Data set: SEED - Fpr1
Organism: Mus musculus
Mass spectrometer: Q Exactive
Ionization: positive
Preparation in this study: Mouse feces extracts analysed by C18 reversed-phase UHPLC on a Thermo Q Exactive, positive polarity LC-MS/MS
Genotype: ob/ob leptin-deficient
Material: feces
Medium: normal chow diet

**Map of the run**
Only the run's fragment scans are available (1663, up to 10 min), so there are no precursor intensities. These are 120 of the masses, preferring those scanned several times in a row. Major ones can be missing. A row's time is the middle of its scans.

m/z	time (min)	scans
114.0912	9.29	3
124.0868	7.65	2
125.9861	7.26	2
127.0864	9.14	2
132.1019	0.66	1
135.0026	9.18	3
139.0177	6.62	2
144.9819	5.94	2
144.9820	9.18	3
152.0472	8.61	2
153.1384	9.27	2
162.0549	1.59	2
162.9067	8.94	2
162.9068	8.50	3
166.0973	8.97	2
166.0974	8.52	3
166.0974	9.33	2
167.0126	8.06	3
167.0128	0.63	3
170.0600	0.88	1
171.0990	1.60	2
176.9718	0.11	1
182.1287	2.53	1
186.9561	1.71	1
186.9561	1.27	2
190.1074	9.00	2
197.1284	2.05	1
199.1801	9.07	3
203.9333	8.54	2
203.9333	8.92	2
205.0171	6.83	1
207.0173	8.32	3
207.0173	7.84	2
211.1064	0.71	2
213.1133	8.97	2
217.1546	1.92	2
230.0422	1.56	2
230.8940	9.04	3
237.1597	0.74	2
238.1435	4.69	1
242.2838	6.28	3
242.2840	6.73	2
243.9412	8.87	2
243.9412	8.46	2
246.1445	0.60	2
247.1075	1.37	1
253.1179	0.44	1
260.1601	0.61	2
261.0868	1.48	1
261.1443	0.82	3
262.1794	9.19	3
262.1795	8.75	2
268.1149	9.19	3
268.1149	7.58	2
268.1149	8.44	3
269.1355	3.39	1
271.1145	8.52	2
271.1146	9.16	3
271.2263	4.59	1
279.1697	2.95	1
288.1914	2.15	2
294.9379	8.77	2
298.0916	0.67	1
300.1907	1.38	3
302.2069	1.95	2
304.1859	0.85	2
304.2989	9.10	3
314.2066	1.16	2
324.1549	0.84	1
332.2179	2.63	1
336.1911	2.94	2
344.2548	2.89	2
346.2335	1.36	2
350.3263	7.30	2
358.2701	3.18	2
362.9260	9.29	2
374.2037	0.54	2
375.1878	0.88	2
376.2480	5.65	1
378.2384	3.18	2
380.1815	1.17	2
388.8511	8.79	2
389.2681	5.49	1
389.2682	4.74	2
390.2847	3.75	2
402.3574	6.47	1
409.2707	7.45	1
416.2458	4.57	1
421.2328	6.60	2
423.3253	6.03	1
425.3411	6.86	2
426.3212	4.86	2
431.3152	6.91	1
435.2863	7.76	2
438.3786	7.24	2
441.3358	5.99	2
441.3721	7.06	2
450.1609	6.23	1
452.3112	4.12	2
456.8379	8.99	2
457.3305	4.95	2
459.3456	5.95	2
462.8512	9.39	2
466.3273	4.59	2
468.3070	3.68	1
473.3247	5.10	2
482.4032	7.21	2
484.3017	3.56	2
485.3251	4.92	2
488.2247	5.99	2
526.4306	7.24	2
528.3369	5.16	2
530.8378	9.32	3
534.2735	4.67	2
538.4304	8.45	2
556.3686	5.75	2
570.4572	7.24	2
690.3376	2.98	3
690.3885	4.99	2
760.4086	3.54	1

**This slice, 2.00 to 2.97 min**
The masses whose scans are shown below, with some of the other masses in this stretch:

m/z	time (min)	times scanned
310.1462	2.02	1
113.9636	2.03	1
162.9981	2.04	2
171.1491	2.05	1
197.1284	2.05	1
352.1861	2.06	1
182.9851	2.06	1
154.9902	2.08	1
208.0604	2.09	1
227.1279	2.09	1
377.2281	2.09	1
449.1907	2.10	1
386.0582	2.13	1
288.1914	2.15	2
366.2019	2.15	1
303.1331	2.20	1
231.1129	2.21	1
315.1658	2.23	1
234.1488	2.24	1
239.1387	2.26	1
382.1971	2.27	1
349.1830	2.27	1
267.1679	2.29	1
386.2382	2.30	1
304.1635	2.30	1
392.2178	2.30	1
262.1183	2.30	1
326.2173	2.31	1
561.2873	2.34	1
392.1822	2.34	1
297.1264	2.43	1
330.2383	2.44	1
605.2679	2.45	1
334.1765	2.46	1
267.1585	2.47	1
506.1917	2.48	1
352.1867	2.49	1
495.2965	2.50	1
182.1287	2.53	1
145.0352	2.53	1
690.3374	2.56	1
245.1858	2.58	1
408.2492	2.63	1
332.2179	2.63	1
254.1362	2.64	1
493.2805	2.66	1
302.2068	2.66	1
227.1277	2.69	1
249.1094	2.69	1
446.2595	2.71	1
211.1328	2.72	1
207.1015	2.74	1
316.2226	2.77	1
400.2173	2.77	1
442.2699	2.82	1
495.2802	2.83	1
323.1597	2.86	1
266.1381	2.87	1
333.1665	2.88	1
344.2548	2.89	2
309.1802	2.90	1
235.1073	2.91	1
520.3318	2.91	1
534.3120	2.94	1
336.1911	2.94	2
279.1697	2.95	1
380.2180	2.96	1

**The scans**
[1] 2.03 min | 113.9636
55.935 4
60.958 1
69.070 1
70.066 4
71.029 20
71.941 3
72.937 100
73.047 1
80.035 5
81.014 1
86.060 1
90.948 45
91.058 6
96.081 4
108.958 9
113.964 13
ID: Probably not a sample metabolite as such: iron adduct ion, FeC2H4NO+.

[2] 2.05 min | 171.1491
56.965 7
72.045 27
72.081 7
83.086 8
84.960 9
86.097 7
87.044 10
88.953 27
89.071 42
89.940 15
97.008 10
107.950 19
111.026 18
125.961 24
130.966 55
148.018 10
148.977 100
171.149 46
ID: Best ion formula, uncertain: C9H19N2O+. Much of the strong signal is not assigned to this ion.

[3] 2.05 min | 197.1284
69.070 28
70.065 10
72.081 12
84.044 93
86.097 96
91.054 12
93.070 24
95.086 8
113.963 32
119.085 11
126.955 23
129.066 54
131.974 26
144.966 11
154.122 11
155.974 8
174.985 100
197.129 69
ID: Ion formula C10H17N2O2+; adduct and structure open. Class: Carboxylic acids and derivatives.
Annotated peaks: 197.129 precursor | 154.122 C9H16NO+ loss of HNCO | 129.066 C5H9N2O2+ loss of C5H8 | 119.085 C9H11+ loss of CH6N2O2 | 95.086 C7H11+ | 93.070 C7H9+ | 91.054 C7H7+ | 86.097 C5H12N+ | 84.044 C4H6NO+ | 72.081 C4H10N+ | 70.065 C4H8N+ | 69.070 C5H9+
Chance of each structure for C10H16N2O2 [M+H]+: Fasoracetam, O=C1CCC(C(=O)N2CCCCC2)N1 (17%) | other (83%)

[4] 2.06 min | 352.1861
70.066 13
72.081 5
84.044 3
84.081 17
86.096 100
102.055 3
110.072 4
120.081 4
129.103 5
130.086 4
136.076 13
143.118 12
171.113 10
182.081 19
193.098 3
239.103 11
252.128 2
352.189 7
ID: Likely formula C17H25N3O5 ([M+H]+, ion C17H26N3O5+).
Annotated peaks: 352.189 precursor | 239.103 C11H15N2O4+ | 182.081 C9H12NO3+ | 171.113 C8H15N2O2+ | 143.118 C7H15N2O+ | 136.076 C8H10NO+ | 129.103 C6H13N2O+ | 110.072 C5H8N3+ | 86.096 C5H12N+ | 84.081 C5H10N+ | 72.081 C4H10N+ | 70.066 C4H8N+
Chance of each structure for C17H25N3O5 [M+H]+: Gly-Leu-Tyr, CC(C)CC(NC(=O)CN)C(=O)NC(Cc1ccc(O)cc1)C(=O)O (7%) | Gly-Ile-Tyr, CCC(C)C(NC(=O)CN)C(=O)NC(Cc1ccc(O)cc1)C(=O)O (6%) | Ile-Gly-Tyr, CCC(C)C(N)C(=O)NCC(=O)NC(Cc1ccc(O)cc1)C(=O)O (6%) | Leu-Gly-Tyr, CC(C)CC(N)C(=O)NCC(=O)NC(Cc1ccc(O)cc1)C(=O)O (5%) | other (76%)

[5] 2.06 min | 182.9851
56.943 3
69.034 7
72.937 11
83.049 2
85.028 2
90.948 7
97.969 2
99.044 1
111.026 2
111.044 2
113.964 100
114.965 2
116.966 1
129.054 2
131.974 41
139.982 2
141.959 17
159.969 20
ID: Reads as inorganic or metal-containing ion.

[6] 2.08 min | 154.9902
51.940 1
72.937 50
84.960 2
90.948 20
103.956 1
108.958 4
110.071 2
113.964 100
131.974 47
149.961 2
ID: Reads as inorganic or metal-containing ion.

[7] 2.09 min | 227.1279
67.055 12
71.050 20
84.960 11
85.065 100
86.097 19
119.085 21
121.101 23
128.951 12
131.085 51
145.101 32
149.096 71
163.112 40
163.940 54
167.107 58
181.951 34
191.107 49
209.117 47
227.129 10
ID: Neutral losses: H2O to 209.117, 2 H2O to 191.107, C2H4O2 to 167.107, CH2O2 + H2O to 163.112. Small ions: 163.112 C11H15O+, 149.096 C10H13O+, 121.101 C9H13+, 119.085 C9H11+, 86.097 C5H12N+, 85.065 C5H9O+, 71.050 C4H7O+, 67.055 C5H7+. Often a marker: 86.097 (leucine or isoleucine immonium); isomers are possible.

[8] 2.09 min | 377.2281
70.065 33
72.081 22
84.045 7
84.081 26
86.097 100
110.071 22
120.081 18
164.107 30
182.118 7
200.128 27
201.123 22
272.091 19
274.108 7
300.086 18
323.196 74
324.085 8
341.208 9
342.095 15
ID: Likely formula C17H32N2O7 ([M+H]+, ion C17H33N2O7+). This scan alone may not settle the call.
Annotated peaks: 341.208 C17H29N2O5+ loss of 2 H2O | 323.196 C17H27N2O4+ loss of 3 H2O | 201.123 C9H17N2O3+ | 200.128 C10H18NO3+ | 182.118 C10H16NO2+ | 164.107 C10H14NO+ | 120.081 C8H10N+ | 86.097 C5H12N+ | 84.081 C5H10N+ | 84.045 C4H6NO+ | 72.081 C4H10N+ | 70.065 C4H8N+

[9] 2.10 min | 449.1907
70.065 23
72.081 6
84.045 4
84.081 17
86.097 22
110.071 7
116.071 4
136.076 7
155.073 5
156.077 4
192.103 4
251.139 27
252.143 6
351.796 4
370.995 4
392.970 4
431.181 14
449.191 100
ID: Neutral losses: H2O to 431.181. Small ions: 136.076 C8H10NO+, 116.071 C5H10NO2+, 110.071 C5H8N3+, 86.097 C5H12N+, 84.081 C5H10N+, 84.045 C4H6NO+, 72.081 C4H10N+, 70.065 C4H8N+. Often a marker: 136.076 (tyrosine immonium), 110.071 (histidine immonium), 86.097 (leucine or isoleucine immonium); isomers are possible. Ranked ion formulas (unconfirmed): C16H30N6O7P+, score 0.09.

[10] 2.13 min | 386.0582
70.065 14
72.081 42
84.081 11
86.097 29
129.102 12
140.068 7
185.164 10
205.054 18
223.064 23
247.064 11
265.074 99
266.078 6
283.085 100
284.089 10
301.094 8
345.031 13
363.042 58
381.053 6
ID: Small ions: 129.102 C6H13N2O+, 86.097 C5H12N+, 84.081 C5H10N+, 72.081 C4H10N+, 70.065 C4H8N+. Often a marker: 86.097 (leucine or isoleucine immonium); isomers are possible.

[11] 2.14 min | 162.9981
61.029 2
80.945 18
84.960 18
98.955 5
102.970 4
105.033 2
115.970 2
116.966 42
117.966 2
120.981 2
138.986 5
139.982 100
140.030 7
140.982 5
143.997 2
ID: Reads as inorganic or metal-containing ion.

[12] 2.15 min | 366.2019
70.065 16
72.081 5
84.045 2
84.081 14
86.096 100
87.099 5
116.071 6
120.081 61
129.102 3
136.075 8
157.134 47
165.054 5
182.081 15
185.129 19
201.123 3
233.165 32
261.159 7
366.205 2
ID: [M+H]+ of C18H27N3O5; a weak lead is Phe-Leu-Ser, CC(C)CC(NC(=O)C(N)Cc1ccccc1)C(=O)NC(CO)C(=O)O or something close to it. Class: Polypeptides.
Annotated peaks: 366.205 precursor | 261.159 C15H21N2O2+ | 233.165 C14H21N2O+ | 185.129 C9H17N2O2+ | 182.081 C9H12NO3+ | 165.054 C9H9O3+ | 157.134 C8H17N2O+ | 136.075 C8H10NO+ | 120.081 C8H10N+ | 116.071 C5H10NO2+ | 86.096 C5H12N+ | 84.081 C5H10N+ | 72.081 C4H10N+ | 70.065 C4H8N+
Chance of each structure for C18H27N3O5 [M+H]+: Phe-Ile-Ser, CCC(C)C(NC(=O)C(N)Cc1ccccc1)C(=O)NC(CO)C(=O)O (17%) | Phe-Leu-Ser, CC(C)CC(NC(=O)C(N)Cc1ccccc1)C(=O)NC(CO)C(=O)O (17%) | Leu-Phe-Ser, CC(C)CC(N)C(=O)NC(Cc1ccccc1)C(=O)NC(CO)C(=O)O (3%) | other (63%)

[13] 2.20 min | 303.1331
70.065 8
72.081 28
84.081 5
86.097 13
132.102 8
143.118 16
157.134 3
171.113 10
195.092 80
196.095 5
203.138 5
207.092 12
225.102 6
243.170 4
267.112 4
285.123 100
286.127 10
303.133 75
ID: Tentatively Aspergillspin B, OCC(O)C(O)CC(O)c1nccc2c1[nH]c1ccccc12 (C16H18N2O4, [M+H]+).
Annotated peaks: 303.133 precursor | 285.123 C16H17N2O3+ loss of H2O | 267.112 C16H15N2O2+ loss of 2 H2O | 225.102 C14H13N2O+ loss of C2H6O3 | 207.092 C14H11N2+ | 195.092 C13H11N2+ | 171.113 C8H15N2O2+ | 132.102 C6H14NO2+ | 86.097 C5H12N+ | 84.081 C5H10N+ | 72.081 C4H10N+ | 70.065 C4H8N+
Chance of each structure for C16H18N2O4 [M+H]+: Aspergillspin B, OCC(O)C(O)CC(O)c1nccc2c1[nH]c1ccccc12 (66%) | other (34%)

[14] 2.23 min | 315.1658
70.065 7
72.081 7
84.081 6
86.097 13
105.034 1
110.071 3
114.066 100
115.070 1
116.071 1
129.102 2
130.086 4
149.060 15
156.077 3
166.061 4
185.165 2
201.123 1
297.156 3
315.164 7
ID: Likely formula C13H22N4O5 ([M+H]+, ion C13H23N4O5+).
Annotated peaks: 315.164 precursor | 149.060 C9H9O2+ | 114.066 C4H8N3O+ | 86.097 C5H12N+ | 84.081 C5H10N+ | 72.081 C4H10N+ | 70.065 C4H8N+

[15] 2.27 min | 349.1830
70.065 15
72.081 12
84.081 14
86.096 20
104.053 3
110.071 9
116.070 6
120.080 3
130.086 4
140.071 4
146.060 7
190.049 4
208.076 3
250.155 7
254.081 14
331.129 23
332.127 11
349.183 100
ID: Small ions: 140.071 C7H10NO2+, 130.086 C6H12NO2+, 120.080 C8H10N+, 116.070 C5H10NO2+, 110.071 C5H8N3+, 86.096 C5H12N+, 84.081 C5H10N+, 72.081 C4H10N+, 70.065 C4H8N+. Often a marker: 110.071 (histidine immonium), 86.096 (leucine or isoleucine immonium), 84.081 (lysine or pipecolate immonium); isomers are possible.

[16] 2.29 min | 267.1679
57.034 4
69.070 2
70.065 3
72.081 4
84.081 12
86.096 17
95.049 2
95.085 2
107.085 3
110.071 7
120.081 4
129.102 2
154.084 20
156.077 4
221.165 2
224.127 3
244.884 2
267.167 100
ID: Likely formula C12H24N2O3 ([M+Na]+, ion C12H24N2NaO3+). Class: Carboxylic acids and derivatives.
Annotated peaks: 267.167 precursor | 154.084 C6H13NNaO2+ | 129.102 C6H13N2O+ | 120.081 C8H10N+ | 107.085 C8H11+ | 95.085 C7H11+ | 95.049 C6H7O+ | 86.096 C5H12N+ | 84.081 C5H10N+ | 72.081 C4H10N+ | 70.065 C4H8N+ | 69.070 C5H9+ | 57.034 C3H5O+
Chance of each structure for C12H24N2O3 [M+Na]+: Isoleucylisoleucine, CCC(C)C(N)C(=O)NC(C(=O)O)C(C)CC (6%) | H-Ile-Leu-OH, CCC(C)C(N)C(=O)NC(CC(C)C)C(=O)O (4%) | Leucylleucine, CC(C)CC(N)C(=O)NC(CC(C)C)C(=O)O (4%) | other (86%)

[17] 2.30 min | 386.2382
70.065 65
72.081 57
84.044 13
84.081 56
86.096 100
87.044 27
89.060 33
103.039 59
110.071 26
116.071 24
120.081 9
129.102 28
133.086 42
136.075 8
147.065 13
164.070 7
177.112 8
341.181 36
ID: Neutral losses: C2H7N to 341.181. Small ions: 120.081 C8H10N+, 116.071 C5H10NO2+, 110.071 C5H8N3+, 103.039 C4H7O3+, 89.060 C4H9O2+, 87.044 C4H7O2+, 86.096 C5H12N+, 84.081 C5H10N+, 84.044 C4H6NO+, 72.081 C4H10N+, 70.065 C4H8N+. Often a marker: 110.071 (histidine immonium), 89.060 (polyethylene glycol unit), 86.096 (leucine or isoleucine immonium); isomers are possible. Ranked ion formulas (unconfirmed): C16H36NO9+, score 0.45.

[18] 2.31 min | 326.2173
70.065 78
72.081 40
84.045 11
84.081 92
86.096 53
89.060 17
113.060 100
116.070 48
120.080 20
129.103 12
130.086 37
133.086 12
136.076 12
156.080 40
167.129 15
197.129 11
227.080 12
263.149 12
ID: Best ion formula, uncertain: C14H32NO7+. Another ion of the same compound would help confirm this.
Annotated peaks: 263.149 C12H23O6+ | 156.080 C11H10N+ | 136.076 C8H10NO+ | 133.086 C6H13O3+ | 130.086 C6H12NO2+ | 120.080 C8H10N+ | 116.070 C5H10NO2+ | 113.060 C6H9O2+ | 89.060 C4H9O2+ | 86.096 C5H12N+ | 84.081 C5H10N+ | 84.045 C4H6NO+ | 72.081 C4H10N+ | 70.065 C4H8N+

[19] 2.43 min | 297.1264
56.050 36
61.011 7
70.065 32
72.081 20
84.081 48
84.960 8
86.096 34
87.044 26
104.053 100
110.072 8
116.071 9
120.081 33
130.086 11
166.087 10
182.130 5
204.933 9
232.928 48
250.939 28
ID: [M+H]+ of C14H20N2O3S; probably H-Met-Phe-OH, CSCCC(N)C(=O)NC(Cc1ccccc1)C(=O)O or a near isomer. Class: Carboxylic acids and derivatives.
Annotated peaks: 166.087 C9H12NO2+ | 130.086 C6H12NO2+ | 120.081 C8H10N+ | 116.071 C5H10NO2+ | 104.053 C4H10NS+ | 87.044 C4H7O2+ | 86.096 C5H12N+ | 84.081 C5H10N+ | 72.081 C4H10N+ | 70.065 C4H8N+ | 61.011 C2H5S+ | 56.050 C3H6N+

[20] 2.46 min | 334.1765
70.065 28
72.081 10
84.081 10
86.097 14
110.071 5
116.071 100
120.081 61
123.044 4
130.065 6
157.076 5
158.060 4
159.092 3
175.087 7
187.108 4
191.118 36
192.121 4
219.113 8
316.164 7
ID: [M+H]+ of C17H23N3O4; a weak lead is Ala-Phe-Pro, CC(N)C(=O)NC(Cc1ccccc1)C(=O)N1CCCC1C(=O)O or something close to it.
Annotated peaks: 316.164 C17H22N3O3+ loss of H2O | 219.113 C12H15N2O2+ | 191.118 C11H15N2O+ | 175.087 C10H11N2O+ | 157.076 C10H9N2+ | 130.065 C9H8N+ | 123.044 C7H7O2+ | 120.081 C8H10N+ | 116.071 C5H10NO2+ | 110.071 C5H8N3+ | 86.097 C5H12N+ | 84.081 C5H10N+ | 72.081 C4H10N+ | 70.065 C4H8N+

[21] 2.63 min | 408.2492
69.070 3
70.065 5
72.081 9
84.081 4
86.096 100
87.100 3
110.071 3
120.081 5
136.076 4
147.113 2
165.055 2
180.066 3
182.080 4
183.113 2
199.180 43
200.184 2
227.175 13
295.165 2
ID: [M+H]+ of C21H33N3O5; a weak lead is Leu-Ile-Tyr, CCC(C)C(NC(=O)C(N)CC(C)C)C(=O)NC(Cc1ccc(O)cc1)C(=O)O or something close to it. Class: Polypeptides.
Annotated peaks: 227.175 C12H23N2O2+ | 199.180 C11H23N2O+ | 120.081 C8H10N+ | 86.096 C5H12N+ | 84.081 C5H10N+ | 72.081 C4H10N+ | 70.065 C4H8N+
Chance of each structure for C21H33N3O5 [M+H]+: Leu-Ile-Tyr, CCC(C)C(NC(=O)C(N)CC(C)C)C(=O)NC(Cc1ccc(O)cc1)C(=O)O (5%) | Leu-Leu-Tyr, CC(C)CC(N)C(=O)NC(CC(C)C)C(=O)NC(Cc1ccc(O)cc1)C(=O)O (5%) | Ile-Ile-Tyr, CCC(C)C(N)C(=O)NC(C(=O)NC(Cc1ccc(O)cc1)C(=O)O)C(C)CC (3%) | Ile-Leu-Tyr, CCC(C)C(N)C(=O)NC(CC(C)C)C(=O)NC(Cc1ccc(O)cc1)C(=O)O (3%) | other (84%)

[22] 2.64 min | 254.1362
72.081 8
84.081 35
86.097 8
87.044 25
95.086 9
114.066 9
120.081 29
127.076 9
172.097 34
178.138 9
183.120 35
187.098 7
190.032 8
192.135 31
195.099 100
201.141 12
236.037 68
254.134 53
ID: Small ions: 172.097 C8H14NO3+, 95.086 C7H11+, 87.044 C4H7O2+, 86.097 C5H12N+, 84.081 C5H10N+, 72.081 C4H10N+. Often a marker: 84.081 (lysine or pipecolate immonium); isomers are possible.

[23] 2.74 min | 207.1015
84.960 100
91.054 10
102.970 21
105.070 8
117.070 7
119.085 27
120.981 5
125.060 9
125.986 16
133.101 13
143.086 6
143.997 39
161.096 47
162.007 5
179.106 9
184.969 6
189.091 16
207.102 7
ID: Ion formula C12H15O3+; adduct and structure open. Much of the strong signal is not assigned to this ion.

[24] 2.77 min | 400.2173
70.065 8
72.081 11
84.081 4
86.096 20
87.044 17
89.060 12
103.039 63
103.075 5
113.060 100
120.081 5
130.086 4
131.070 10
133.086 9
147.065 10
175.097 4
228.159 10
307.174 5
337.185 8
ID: Best ion formula, uncertain: C16H34NO10+. This spectrum alone may not be enough to confirm it.
Annotated peaks: 337.185 C15H29O8+ loss of CH5NO2 | 307.174 C14H27O7+ loss of C2H7NO3 | 147.065 C6H11O4+ | 133.086 C6H13O3+ | 131.070 C6H11O3+ | 113.060 C6H9O2+ | 103.075 C5H11O2+ | 103.039 C4H7O3+ | 89.060 C4H9O2+ | 87.044 C4H7O2+

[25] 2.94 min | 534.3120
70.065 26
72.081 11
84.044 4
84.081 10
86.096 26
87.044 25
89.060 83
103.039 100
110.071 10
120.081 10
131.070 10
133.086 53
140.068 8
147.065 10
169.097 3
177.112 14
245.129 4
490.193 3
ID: Best ion formula, uncertain: C22H48NO13+.
Annotated peaks: 177.112 C8H17O4+ | 147.065 C6H11O4+ | 133.086 C6H13O3+ | 131.070 C6H11O3+ | 103.039 C4H7O3+ | 89.060 C4H9O2+ | 87.044 C4H7O2+

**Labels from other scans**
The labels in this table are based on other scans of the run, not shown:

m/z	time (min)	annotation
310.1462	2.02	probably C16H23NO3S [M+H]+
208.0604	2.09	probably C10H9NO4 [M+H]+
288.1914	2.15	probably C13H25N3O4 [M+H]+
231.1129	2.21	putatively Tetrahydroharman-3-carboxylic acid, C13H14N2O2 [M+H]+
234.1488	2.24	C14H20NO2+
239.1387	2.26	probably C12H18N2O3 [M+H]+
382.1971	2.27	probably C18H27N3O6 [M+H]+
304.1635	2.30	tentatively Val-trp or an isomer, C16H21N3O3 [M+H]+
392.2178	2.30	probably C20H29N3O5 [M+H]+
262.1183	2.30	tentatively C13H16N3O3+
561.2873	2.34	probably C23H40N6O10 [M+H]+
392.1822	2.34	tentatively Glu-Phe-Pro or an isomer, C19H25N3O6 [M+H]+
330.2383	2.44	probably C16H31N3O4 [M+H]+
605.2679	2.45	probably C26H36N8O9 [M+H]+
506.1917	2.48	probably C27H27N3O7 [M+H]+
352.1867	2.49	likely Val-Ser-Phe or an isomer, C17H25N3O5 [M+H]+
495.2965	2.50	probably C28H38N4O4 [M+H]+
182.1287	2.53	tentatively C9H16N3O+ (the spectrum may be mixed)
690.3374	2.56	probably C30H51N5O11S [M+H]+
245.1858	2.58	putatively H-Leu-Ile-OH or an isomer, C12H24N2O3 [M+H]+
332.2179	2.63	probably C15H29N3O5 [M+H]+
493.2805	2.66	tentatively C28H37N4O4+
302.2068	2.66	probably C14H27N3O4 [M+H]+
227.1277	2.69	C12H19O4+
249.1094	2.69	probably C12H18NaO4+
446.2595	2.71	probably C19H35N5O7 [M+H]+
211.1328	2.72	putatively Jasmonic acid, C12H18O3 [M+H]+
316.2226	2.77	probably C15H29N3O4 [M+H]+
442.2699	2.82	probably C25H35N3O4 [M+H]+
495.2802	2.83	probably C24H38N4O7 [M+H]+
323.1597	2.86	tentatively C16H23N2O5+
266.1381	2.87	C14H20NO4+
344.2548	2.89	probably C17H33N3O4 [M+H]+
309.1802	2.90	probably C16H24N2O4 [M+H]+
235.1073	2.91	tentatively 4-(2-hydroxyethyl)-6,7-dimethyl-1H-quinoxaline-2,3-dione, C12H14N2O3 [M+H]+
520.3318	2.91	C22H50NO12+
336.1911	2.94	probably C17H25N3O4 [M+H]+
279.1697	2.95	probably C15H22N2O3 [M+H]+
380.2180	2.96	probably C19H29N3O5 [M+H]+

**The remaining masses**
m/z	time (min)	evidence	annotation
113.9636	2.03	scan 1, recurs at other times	probably an iron adduct ion (perhaps background, or a peak's tail)
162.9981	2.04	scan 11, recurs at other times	probably an inorganic or metal-containing ion (perhaps background, or a peak's tail)
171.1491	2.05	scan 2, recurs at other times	tentatively C9H19N2O+ (the spectrum may be mixed) (perhaps background, or a peak's tail)
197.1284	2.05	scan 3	C10H17N2O2+
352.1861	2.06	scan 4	probably C17H25N3O5 [M+H]+
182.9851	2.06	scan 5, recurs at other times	probably an inorganic or metal-containing ion (perhaps background, or a peak's tail)
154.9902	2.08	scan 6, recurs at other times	probably an inorganic or metal-containing ion (perhaps background, or a peak's tail)
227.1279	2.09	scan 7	unassigned
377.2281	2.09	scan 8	probably C17H32N2O7 [M+H]+
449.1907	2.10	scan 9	unassigned
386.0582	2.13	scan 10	unassigned
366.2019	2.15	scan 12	tentatively Phe-Leu-Ser or an isomer, C18H27N3O5 [M+H]+
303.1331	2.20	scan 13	tentatively Aspergillspin B, C16H18N2O4 [M+H]+
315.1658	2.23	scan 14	probably C13H22N4O5 [M+H]+
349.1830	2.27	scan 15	unassigned
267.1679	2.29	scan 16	probably C12H24N2O3 [M+Na]+
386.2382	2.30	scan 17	unassigned
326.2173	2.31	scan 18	tentatively C14H32NO7+
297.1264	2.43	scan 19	likely H-Met-Phe-OH or an isomer, C14H20N2O3S [M+H]+
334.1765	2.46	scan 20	tentatively Ala-Phe-Pro or an isomer, C17H23N3O4 [M+H]+
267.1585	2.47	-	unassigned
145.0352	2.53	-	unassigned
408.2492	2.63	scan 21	tentatively Leu-Ile-Tyr or an isomer, C21H33N3O5 [M+H]+
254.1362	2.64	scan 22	unassigned
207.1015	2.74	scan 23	probably C12H15O3+ (the spectrum may be mixed)
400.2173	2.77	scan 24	tentatively C16H34NO10+
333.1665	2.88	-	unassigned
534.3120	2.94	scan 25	tentatively C22H48NO13+